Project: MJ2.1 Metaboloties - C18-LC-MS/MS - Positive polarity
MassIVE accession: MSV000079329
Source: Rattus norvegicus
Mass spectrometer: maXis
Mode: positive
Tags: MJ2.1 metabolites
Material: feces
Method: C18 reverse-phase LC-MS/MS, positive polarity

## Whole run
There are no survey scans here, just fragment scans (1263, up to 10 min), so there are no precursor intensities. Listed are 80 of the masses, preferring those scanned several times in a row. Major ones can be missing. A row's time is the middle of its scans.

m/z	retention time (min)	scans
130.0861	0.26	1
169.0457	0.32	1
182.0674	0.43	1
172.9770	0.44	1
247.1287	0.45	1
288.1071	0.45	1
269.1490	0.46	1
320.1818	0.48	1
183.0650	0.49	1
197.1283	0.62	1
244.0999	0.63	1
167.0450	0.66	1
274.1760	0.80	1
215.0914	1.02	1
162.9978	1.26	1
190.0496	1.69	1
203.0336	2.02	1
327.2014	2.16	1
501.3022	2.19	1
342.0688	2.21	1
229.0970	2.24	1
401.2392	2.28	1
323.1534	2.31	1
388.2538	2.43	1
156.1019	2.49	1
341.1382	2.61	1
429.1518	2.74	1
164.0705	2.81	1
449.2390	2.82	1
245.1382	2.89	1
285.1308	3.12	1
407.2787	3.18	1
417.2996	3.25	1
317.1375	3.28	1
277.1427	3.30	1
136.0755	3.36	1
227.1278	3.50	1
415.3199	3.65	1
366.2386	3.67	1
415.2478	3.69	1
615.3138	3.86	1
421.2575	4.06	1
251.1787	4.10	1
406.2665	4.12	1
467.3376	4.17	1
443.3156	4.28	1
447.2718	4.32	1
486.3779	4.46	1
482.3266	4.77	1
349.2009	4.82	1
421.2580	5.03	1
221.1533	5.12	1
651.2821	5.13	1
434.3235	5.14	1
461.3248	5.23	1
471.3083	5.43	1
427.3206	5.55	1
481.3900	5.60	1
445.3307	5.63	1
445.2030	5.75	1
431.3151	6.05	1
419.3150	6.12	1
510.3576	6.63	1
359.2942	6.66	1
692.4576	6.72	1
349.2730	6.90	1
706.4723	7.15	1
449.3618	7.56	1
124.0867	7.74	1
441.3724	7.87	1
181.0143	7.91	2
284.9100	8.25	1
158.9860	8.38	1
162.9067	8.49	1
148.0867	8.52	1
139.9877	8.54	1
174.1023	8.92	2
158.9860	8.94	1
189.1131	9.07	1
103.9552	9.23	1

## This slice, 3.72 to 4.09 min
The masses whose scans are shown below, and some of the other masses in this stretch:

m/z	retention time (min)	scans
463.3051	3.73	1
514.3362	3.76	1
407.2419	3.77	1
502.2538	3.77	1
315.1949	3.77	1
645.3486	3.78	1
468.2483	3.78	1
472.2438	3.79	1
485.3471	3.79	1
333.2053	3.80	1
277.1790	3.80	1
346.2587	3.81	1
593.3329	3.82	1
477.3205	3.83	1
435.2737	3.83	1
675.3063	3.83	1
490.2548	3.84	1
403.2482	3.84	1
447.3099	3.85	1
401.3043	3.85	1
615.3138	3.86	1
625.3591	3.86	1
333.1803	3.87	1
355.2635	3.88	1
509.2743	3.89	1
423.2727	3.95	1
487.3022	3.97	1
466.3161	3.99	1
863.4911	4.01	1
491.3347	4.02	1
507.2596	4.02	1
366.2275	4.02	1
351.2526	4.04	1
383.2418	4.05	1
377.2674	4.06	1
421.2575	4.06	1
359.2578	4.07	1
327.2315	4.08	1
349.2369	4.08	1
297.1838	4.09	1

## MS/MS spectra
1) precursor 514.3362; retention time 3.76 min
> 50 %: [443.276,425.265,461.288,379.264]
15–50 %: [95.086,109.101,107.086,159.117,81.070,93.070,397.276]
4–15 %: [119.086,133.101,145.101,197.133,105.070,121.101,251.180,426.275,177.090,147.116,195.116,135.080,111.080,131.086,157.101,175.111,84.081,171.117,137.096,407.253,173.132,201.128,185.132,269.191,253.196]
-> Ion C27H48NO8+, likely [M+NH4]+ of C27H44O8; structure open. Likely class: Steroids and steroid derivatives.
Peak formulas, by exact mass: m/z 81.070 C6H9+; m/z 93.070 C7H9+; m/z 95.086 C7H11+; m/z 105.070 C8H9+; m/z 107.086 C8H11+; m/z 109.101 C8H13+; m/z 111.080 C7H11O+; m/z 119.086 C9H11+; m/z 121.101 C9H13+; m/z 131.086 C10H11+; m/z 133.101 C10H13+; m/z 135.080 C9H11O+; m/z 137.096 C9H13O+; m/z 145.101 C11H13+; m/z 147.116 C11H15+; m/z 157.101 C12H13+; m/z 159.117 C12H15+; m/z 171.117 C13H15+; m/z 173.132 C13H17+; m/z 177.090 C11H13O2+; m/z 185.132 C14H17+; m/z 195.116 C15H15+; m/z 197.133 C15H17+; m/z 201.128 C14H17O+; m/z 251.180 C19H23+; m/z 269.191 C19H25O+; m/z 379.264 C26H35O2+; m/z 426.275 C27H38O4+•; m/z 461.288 C27H41O6+ loss of 2 H2O + NH3

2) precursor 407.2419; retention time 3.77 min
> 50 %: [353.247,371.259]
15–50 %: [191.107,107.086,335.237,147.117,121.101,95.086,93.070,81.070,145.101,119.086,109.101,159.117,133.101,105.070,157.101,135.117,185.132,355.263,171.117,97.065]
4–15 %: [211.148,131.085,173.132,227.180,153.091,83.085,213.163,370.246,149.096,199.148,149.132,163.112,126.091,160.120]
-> Fragments with one fitting formula: 173.132 C13H17+, 171.117 C13H15+, 163.112 C11H15O+, 159.117 C12H15+, 157.101 C12H13+, 149.132 C11H17+, 149.096 C10H13O+, 147.117 C11H15+, 145.101 C11H13+, 135.117 C10H15+, 133.101 C10H13+, 131.085 C10H11+, 126.091 C7H12NO+, 121.101 C9H13+, 119.086 C9H11+, 109.101 C8H13+, 107.086 C8H11+, 105.070 C8H9+, 97.065 C6H9O+, 95.086 C7H11+, 93.070 C7H9+, 83.085 C6H11+, 81.070 C6H9+. No confident formula. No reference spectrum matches.

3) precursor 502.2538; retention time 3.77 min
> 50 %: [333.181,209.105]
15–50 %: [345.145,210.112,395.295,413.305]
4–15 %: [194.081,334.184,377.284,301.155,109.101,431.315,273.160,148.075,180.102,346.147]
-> Fragments with one fitting formula: 109.101 C8H13+. Ranked ion formulas (unconfirmed): C26H36N3O7+, score 0.15. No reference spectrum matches.

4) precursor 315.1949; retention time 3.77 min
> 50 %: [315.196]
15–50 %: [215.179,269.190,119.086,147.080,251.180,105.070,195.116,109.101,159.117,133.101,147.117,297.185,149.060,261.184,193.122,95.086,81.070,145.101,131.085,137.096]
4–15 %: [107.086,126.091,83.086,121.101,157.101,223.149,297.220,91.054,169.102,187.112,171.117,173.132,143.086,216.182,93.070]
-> Ion formula C20H27O3+; adduct and structure open.
Peak formulas, by exact mass: m/z 81.070 C6H9+; m/z 83.086 C6H11+; m/z 91.054 C7H7+; m/z 93.070 C7H9+; m/z 95.086 C7H11+; m/z 105.070 C8H9+; m/z 107.086 C8H11+; m/z 109.101 C8H13+; m/z 119.086 C9H11+; m/z 121.101 C9H13+; m/z 131.085 C10H11+; m/z 133.101 C10H13+; m/z 137.096 C9H13O+; m/z 143.086 C11H11+; m/z 145.101 C11H13+; m/z 147.080 C10H11O+; m/z 147.117 C11H15+; m/z 149.060 C9H9O2+; m/z 157.101 C12H13+; m/z 159.117 C12H15+; m/z 169.102 C13H13+; m/z 171.117 C13H15+; m/z 173.132 C13H17+; m/z 187.112 C13H15O+; m/z 193.122 C12H17O2+; m/z 195.116 C15H15+; m/z 215.179 C16H23+; m/z 223.149 C17H19+ loss of C3H8O3; m/z 251.180 C19H23+ loss of CH2O2 + H2O; m/z 261.184 C17H25O2+ loss of C3H2O; m/z 269.190 C19H25O+ loss of CH2O2; m/z 297.185 C20H25O2+ loss of H2O; m/z 315.196 C20H27O3+ (precursor)

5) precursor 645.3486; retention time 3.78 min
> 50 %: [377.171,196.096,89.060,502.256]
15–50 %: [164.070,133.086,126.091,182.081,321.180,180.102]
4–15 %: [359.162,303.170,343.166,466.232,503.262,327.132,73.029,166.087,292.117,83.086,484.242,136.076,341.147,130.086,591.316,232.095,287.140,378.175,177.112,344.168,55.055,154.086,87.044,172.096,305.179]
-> Ion C33H49N4O9+, likely [M+H]+ of C33H48N4O9; structure open. A better scan would help confirm this.
Peak formulas, by exact mass: m/z 55.055 C4H7+; m/z 73.029 C3H5O2+; m/z 83.086 C6H11+; m/z 87.044 C4H7O2+; m/z 126.091 C7H12NO+; m/z 130.086 C6H12NO2+; m/z 136.076 C8H10NO+; m/z 154.086 C8H12NO2+; m/z 164.070 C9H10NO2+; m/z 166.087 C9H12NO2+; m/z 172.096 C8H14NO3+; m/z 180.102 C10H14NO2+; m/z 182.081 C9H12NO3+; m/z 196.096 C10H14NO3+; m/z 292.117 C15H18NO5+; m/z 303.170 C17H23N2O3+; m/z 321.180 C17H25N2O4+; m/z 343.166 C19H23N2O4+; m/z 377.171 C19H25N2O6+; m/z 466.232 C26H32N3O5+; m/z 591.316 C33H43N4O6+ loss of 3 H2O

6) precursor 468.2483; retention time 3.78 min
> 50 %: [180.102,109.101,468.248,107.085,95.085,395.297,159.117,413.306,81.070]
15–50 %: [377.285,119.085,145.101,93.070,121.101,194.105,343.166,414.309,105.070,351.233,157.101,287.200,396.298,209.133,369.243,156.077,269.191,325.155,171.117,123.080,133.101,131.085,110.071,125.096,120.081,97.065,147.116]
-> Best ion formula, uncertain: C26H34N3O5+. A better scan would help confirm this.
Peak formulas, by exact mass: m/z 81.070 C6H9+; m/z 93.070 C7H9+; m/z 95.085 C7H11+; m/z 97.065 C6H9O+; m/z 105.070 C8H9+; m/z 107.085 C8H11+; m/z 109.101 C8H13+; m/z 110.071 C5H8N3+; m/z 119.085 C9H11+; m/z 120.081 C8H10N+; m/z 121.101 C9H13+; m/z 123.080 C8H11O+; m/z 125.096 C8H13O+; m/z 131.085 C10H11+; m/z 133.101 C10H13+; m/z 145.101 C11H13+; m/z 147.116 C11H15+; m/z 156.077 C6H10N3O2+; m/z 157.101 C12H13+; m/z 159.117 C12H15+; m/z 171.117 C13H15+; m/z 180.102 C10H14NO2+; m/z 194.105 C10H14N2O2+•; m/z 209.133 C16H17+; m/z 269.191 C19H25O+; m/z 287.200 C19H27O2+; m/z 325.155 C19H21N2O3+; m/z 343.166 C19H23N2O4+; m/z 351.233 C24H31O2+; m/z 369.243 C24H33O3+ loss of C2HN3O2; m/z 468.248 C26H34N3O5+ (precursor)

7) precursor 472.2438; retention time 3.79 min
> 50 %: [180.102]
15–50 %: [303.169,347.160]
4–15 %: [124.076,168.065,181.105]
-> Ion formula C25H34N3O6+; adduct and structure open. This ion alone may not settle the call.
Peak formulas, by exact mass: m/z 124.076 C7H10NO+; m/z 168.065 C8H10NO3+; m/z 180.102 C10H14NO2+; m/z 303.169 C17H23N2O3+; m/z 347.160 C18H23N2O5+

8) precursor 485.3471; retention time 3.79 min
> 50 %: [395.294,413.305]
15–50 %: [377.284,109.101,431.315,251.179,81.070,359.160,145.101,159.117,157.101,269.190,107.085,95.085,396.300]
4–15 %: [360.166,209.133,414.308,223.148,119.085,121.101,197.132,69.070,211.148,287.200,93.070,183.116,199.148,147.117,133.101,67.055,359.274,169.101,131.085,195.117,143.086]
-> Best ion formula, uncertain: C27H49O7+.
Peak formulas, by exact mass: m/z 67.055 C5H7+; m/z 69.070 C5H9+; m/z 81.070 C6H9+; m/z 93.070 C7H9+; m/z 95.085 C7H11+; m/z 107.085 C8H11+; m/z 109.101 C8H13+; m/z 119.085 C9H11+; m/z 121.101 C9H13+; m/z 131.085 C10H11+; m/z 133.101 C10H13+; m/z 143.086 C11H11+; m/z 145.101 C11H13+; m/z 147.117 C11H15+; m/z 157.101 C12H13+; m/z 159.117 C12H15+; m/z 169.101 C13H13+; m/z 183.116 C14H15+; m/z 195.117 C15H15+; m/z 197.132 C15H17+; m/z 199.148 C15H19+; m/z 209.133 C16H17+; m/z 211.148 C16H19+; m/z 223.148 C17H19+; m/z 251.179 C19H23+; m/z 395.294 C27H39O2+; m/z 413.305 C27H41O3+; m/z 431.315 C27H43O4+ loss of 3 H2O

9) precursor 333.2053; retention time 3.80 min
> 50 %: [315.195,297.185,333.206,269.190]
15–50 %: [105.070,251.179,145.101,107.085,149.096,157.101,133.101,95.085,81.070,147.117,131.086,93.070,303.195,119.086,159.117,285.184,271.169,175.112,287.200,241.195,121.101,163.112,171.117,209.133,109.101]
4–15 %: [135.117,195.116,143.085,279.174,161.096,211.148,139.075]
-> Ion formula C20H29O4+; adduct and structure open.
Peak formulas, by exact mass: m/z 81.070 C6H9+; m/z 93.070 C7H9+; m/z 95.085 C7H11+; m/z 105.070 C8H9+; m/z 107.085 C8H11+; m/z 109.101 C8H13+; m/z 119.086 C9H11+; m/z 121.101 C9H13+; m/z 131.086 C10H11+; m/z 133.101 C10H13+; m/z 135.117 C10H15+; m/z 139.075 C8H11O2+; m/z 143.085 C11H11+; m/z 145.101 C11H13+; m/z 147.117 C11H15+; m/z 149.096 C10H13O+; m/z 157.101 C12H13+; m/z 159.117 C12H15+; m/z 161.096 C11H13O+; m/z 163.112 C11H15O+; m/z 171.117 C13H15+; m/z 175.112 C12H15O+; m/z 211.148 C16H19+; m/z 241.195 C18H25+ loss of C2H4O4; m/z 251.179 C19H23+; m/z 269.190 C19H25O+ loss of CH2O2 + H2O; m/z 271.169 C18H23O2+ loss of C2H6O2; m/z 279.174 C20H23O+ loss of 3 H2O; m/z 285.184 C19H25O2+ loss of CH4O2; m/z 287.200 C19H27O2+ loss of CH2O2; m/z 297.185 C20H25O2+ loss of 2 H2O; m/z 303.195 C19H27O3+ loss of CH2O; m/z 315.195 C20H27O3+ loss of H2O; m/z 333.206 C20H29O4+ (precursor)

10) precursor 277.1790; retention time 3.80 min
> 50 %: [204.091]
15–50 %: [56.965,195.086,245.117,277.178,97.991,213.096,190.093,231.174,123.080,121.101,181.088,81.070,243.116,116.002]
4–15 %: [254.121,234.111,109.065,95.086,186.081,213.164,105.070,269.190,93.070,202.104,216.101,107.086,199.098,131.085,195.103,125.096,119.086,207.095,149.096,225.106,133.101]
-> Ion formula C17H25O3+; adduct and structure open. A better scan would help confirm this. Some main peaks are unassigned, so the spectrum may be mixed.

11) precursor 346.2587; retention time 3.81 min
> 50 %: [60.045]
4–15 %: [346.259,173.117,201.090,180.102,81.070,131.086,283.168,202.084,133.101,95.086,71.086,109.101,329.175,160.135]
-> Best ion formula, uncertain: C18H36NO5+.
Peak formulas, by exact mass: m/z 60.045 C2H6NO+; m/z 71.086 C5H11+; m/z 81.070 C6H9+; m/z 95.086 C7H11+; m/z 109.101 C8H13+; m/z 131.086 C10H11+; m/z 133.101 C10H13+; m/z 173.117 C9H17O3+; m/z 180.102 C10H14NO2+; m/z 346.259 C18H36NO5+ (precursor)

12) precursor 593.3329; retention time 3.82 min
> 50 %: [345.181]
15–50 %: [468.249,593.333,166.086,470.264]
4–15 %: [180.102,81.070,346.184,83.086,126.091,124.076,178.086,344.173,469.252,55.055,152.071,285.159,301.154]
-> Tentatively Urobilinogen, CCC1=C(C)C(Cc2[nH]c(Cc3[nH]c(CC4NC(=O)C(C)=C4CC)c(C)c3CCC(=O)O)c(CCC(=O)O)c2C)NC1=O (C33H44N4O6, [M+H]+).
Possible structures for C33H44N4O6 [M+H]+ (probability): Urobilinogen, CCC1=C(C)C(Cc2[nH]c(Cc3[nH]c(CC4NC(=O)C(C)=C4CC)c(C)c3CCC(=O)O)c(CCC(=O)O)c2C)NC1=O: 0.54; none of these: 0.46
Peak formulas, by exact mass: m/z 55.055 C4H7+; m/z 81.070 C6H9+; m/z 83.086 C6H11+; m/z 124.076 C7H10NO+; m/z 126.091 C7H12NO+; m/z 152.071 C8H10NO2+; m/z 166.086 C9H12NO2+; m/z 178.086 C10H12NO2+; m/z 180.102 C10H14NO2+; m/z 285.159 C17H21N2O2+; m/z 301.154 C17H21N2O3+; m/z 345.181 C19H25N2O4+; m/z 468.249 C26H34N3O5+; m/z 470.264 C26H36N3O5+; m/z 593.333 C33H45N4O6+ (precursor)

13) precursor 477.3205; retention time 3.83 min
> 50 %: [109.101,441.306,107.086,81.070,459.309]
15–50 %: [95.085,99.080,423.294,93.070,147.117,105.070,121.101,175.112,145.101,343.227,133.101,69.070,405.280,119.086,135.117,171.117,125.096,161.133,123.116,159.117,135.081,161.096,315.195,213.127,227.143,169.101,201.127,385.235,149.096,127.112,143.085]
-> Ion formula C28H45O6+; adduct and structure open.
Peak formulas, by exact mass: m/z 69.070 C5H9+; m/z 81.070 C6H9+; m/z 93.070 C7H9+; m/z 95.085 C7H11+; m/z 99.080 C6H11O+; m/z 105.070 C8H9+; m/z 107.086 C8H11+; m/z 109.101 C8H13+; m/z 119.086 C9H11+; m/z 121.101 C9H13+; m/z 123.116 C9H15+; m/z 125.096 C8H13O+; m/z 127.112 C8H15O+; m/z 133.101 C10H13+; m/z 135.081 C9H11O+; m/z 135.117 C10H15+; m/z 143.085 C11H11+; m/z 145.101 C11H13+; m/z 147.117 C11H15+; m/z 149.096 C10H13O+; m/z 159.117 C12H15+; m/z 161.096 C11H13O+; m/z 161.133 C12H17+; m/z 169.101 C13H13+; m/z 171.117 C13H15+; m/z 175.112 C12H15O+; m/z 201.127 C14H17O+; m/z 213.127 C15H17O+; m/z 227.143 C16H19O+; m/z 315.195 C20H27O3+; m/z 343.227 C22H31O3+; m/z 405.280 C28H37O2+; m/z 459.309 C28H43O5+ loss of H2O

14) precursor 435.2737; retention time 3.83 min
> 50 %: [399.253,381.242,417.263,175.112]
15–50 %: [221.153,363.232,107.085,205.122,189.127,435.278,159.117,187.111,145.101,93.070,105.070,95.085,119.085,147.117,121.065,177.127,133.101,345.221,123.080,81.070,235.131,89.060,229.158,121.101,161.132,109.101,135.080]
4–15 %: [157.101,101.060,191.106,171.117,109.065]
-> Ion formula C25H39O6+; adduct and structure open.
Peak formulas, by exact mass: m/z 81.070 C6H9+; m/z 93.070 C7H9+; m/z 95.085 C7H11+; m/z 101.060 C5H9O2+; m/z 105.070 C8H9+; m/z 107.085 C8H11+; m/z 109.065 C7H9O+; m/z 109.101 C8H13+; m/z 119.085 C9H11+; m/z 121.065 C8H9O+; m/z 121.101 C9H13+; m/z 123.080 C8H11O+; m/z 133.101 C10H13+; m/z 135.080 C9H11O+; m/z 145.101 C11H13+; m/z 147.117 C11H15+; m/z 157.101 C12H13+; m/z 159.117 C12H15+; m/z 161.132 C12H17+; m/z 171.117 C13H15+; m/z 175.112 C12H15O+; m/z 177.127 C12H17O+; m/z 187.111 C13H15O+; m/z 189.127 C13H17O+; m/z 191.106 C12H15O2+; m/z 205.122 C13H17O2+; m/z 221.153 C14H21O2+; m/z 229.158 C16H21O+; m/z 345.221 C25H29O+; m/z 363.232 C25H31O2+; m/z 381.242 C25H33O3+ loss of 3 H2O; m/z 399.253 C25H35O4+ loss of 2 H2O; m/z 417.263 C25H37O5+ loss of H2O; m/z 435.278 C25H39O6+ (precursor)

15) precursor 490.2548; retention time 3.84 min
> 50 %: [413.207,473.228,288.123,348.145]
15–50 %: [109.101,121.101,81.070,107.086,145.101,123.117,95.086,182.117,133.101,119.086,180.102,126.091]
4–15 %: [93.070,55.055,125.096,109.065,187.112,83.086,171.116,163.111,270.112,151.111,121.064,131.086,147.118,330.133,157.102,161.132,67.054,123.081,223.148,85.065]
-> Ion C25H36N3O7+, likely [M+NH4]+ of C25H32N2O7; structure open.
Peak formulas, by exact mass: m/z 55.055 C4H7+; m/z 67.054 C5H7+; m/z 81.070 C6H9+; m/z 83.086 C6H11+; m/z 85.065 C5H9O+; m/z 93.070 C7H9+; m/z 95.086 C7H11+; m/z 107.086 C8H11+; m/z 109.065 C7H9O+; m/z 109.101 C8H13+; m/z 119.086 C9H11+; m/z 121.064 C8H9O+; m/z 121.101 C9H13+; m/z 123.081 C8H11O+; m/z 123.117 C9H15+; m/z 125.096 C8H13O+; m/z 126.091 C7H12NO+; m/z 131.086 C10H11+; m/z 133.101 C10H13+; m/z 145.101 C11H13+; m/z 151.111 C10H15O+; m/z 157.102 C12H13+; m/z 161.132 C12H17+; m/z 163.111 C11H15O+; m/z 171.116 C13H15+; m/z 180.102 C10H14NO2+; m/z 182.117 C10H16NO2+; m/z 187.112 C13H15O+; m/z 223.148 C17H19+; m/z 270.112 C16H16NO3+; m/z 288.123 C16H18NO4+; m/z 330.133 C18H20NO5+; m/z 348.145 C18H22NO6+; m/z 413.207 C23H29N2O5+ loss of C2H7NO2; m/z 473.228 C25H33N2O7+ loss of NH3

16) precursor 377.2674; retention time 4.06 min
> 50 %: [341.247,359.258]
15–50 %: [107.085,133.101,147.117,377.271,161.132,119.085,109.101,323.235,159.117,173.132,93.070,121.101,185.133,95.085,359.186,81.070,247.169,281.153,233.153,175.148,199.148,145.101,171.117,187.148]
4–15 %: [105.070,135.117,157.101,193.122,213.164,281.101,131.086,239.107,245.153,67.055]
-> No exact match. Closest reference: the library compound, CC(CCC(=O)O)C1CCC2C3C(O)C(C)C4CC(O)CCC4(C)C3CC(O)C12C ([M+H-H2O]+ 405.2999), shifted by -28.0313 (-C2H4). Ion formula C23H37O4+. The formula is firmer than the structure.
Peak formulas, by exact mass: m/z 81.070 C6H9+; m/z 93.070 C7H9+; m/z 95.085 C7H11+; m/z 105.070 C8H9+; m/z 107.085 C8H11+; m/z 109.101 C8H13+; m/z 119.085 C9H11+; m/z 121.101 C9H13+; m/z 131.086 C10H11+; m/z 133.101 C10H13+; m/z 135.117 C10H15+; m/z 145.101 C11H13+; m/z 147.117 C11H15+; m/z 157.101 C12H13+; m/z 159.117 C12H15+; m/z 161.132 C12H17+; m/z 171.117 C13H15+; m/z 173.132 C13H17+; m/z 175.148 C13H19+; m/z 185.133 C14H17+; m/z 187.148 C14H19+; m/z 193.122 C12H17O2+; m/z 199.148 C15H19+; m/z 213.164 C16H21+; m/z 233.153 C15H21O2+; m/z 245.153 C16H21O2+; m/z 247.169 C16H23O2+; m/z 341.247 C23H33O2+ loss of 2 H2O; m/z 359.258 C23H35O3+ loss of H2O; m/z 377.271 C23H37O4+ (precursor)

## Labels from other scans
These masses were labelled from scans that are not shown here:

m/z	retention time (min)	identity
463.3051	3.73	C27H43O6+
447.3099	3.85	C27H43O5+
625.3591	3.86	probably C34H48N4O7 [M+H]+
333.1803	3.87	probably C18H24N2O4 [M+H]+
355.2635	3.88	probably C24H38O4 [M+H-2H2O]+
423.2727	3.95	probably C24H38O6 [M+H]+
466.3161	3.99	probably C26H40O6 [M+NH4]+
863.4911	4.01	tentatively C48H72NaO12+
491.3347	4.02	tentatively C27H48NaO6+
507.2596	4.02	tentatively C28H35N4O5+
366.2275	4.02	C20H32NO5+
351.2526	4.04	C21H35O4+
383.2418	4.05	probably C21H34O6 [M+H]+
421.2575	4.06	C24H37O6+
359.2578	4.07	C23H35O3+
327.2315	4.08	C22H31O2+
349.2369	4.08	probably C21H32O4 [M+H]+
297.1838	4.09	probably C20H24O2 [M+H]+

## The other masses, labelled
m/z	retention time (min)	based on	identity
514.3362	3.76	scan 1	probably C27H44O8 [M+NH4]+
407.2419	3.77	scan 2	unknown
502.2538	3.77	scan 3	unknown
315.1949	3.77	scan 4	C20H27O3+
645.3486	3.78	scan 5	probably C33H48N4O9 [M+H]+
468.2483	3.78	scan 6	tentatively C26H34N3O5+
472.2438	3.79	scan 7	probably C25H34N3O6+
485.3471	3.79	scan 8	tentatively C27H49O7+
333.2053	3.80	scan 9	C20H29O4+
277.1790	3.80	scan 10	probably C17H25O3+ (the spectrum may be mixed)
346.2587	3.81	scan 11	tentatively C18H36NO5+
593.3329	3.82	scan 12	tentatively Urobilinogen, C33H44N4O6 [M+H]+
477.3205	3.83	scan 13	C28H45O6+
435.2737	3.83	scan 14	C25H39O6+
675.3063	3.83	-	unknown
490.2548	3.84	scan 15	probably C25H32N2O7 [M+NH4]+
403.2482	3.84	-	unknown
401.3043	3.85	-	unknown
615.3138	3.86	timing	probably [M+Na]+ of the molecule that gives 593.3329 (tentatively Urobilinogen)
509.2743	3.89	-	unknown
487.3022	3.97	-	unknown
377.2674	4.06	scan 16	C23H37O4+

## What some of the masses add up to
- At 3.82 min, 2 masses probably come from one molecule, tentatively Urobilinogen (C33H44N4O6): 593.3329 [M+H]+ and 615.3138 [M+Na]+.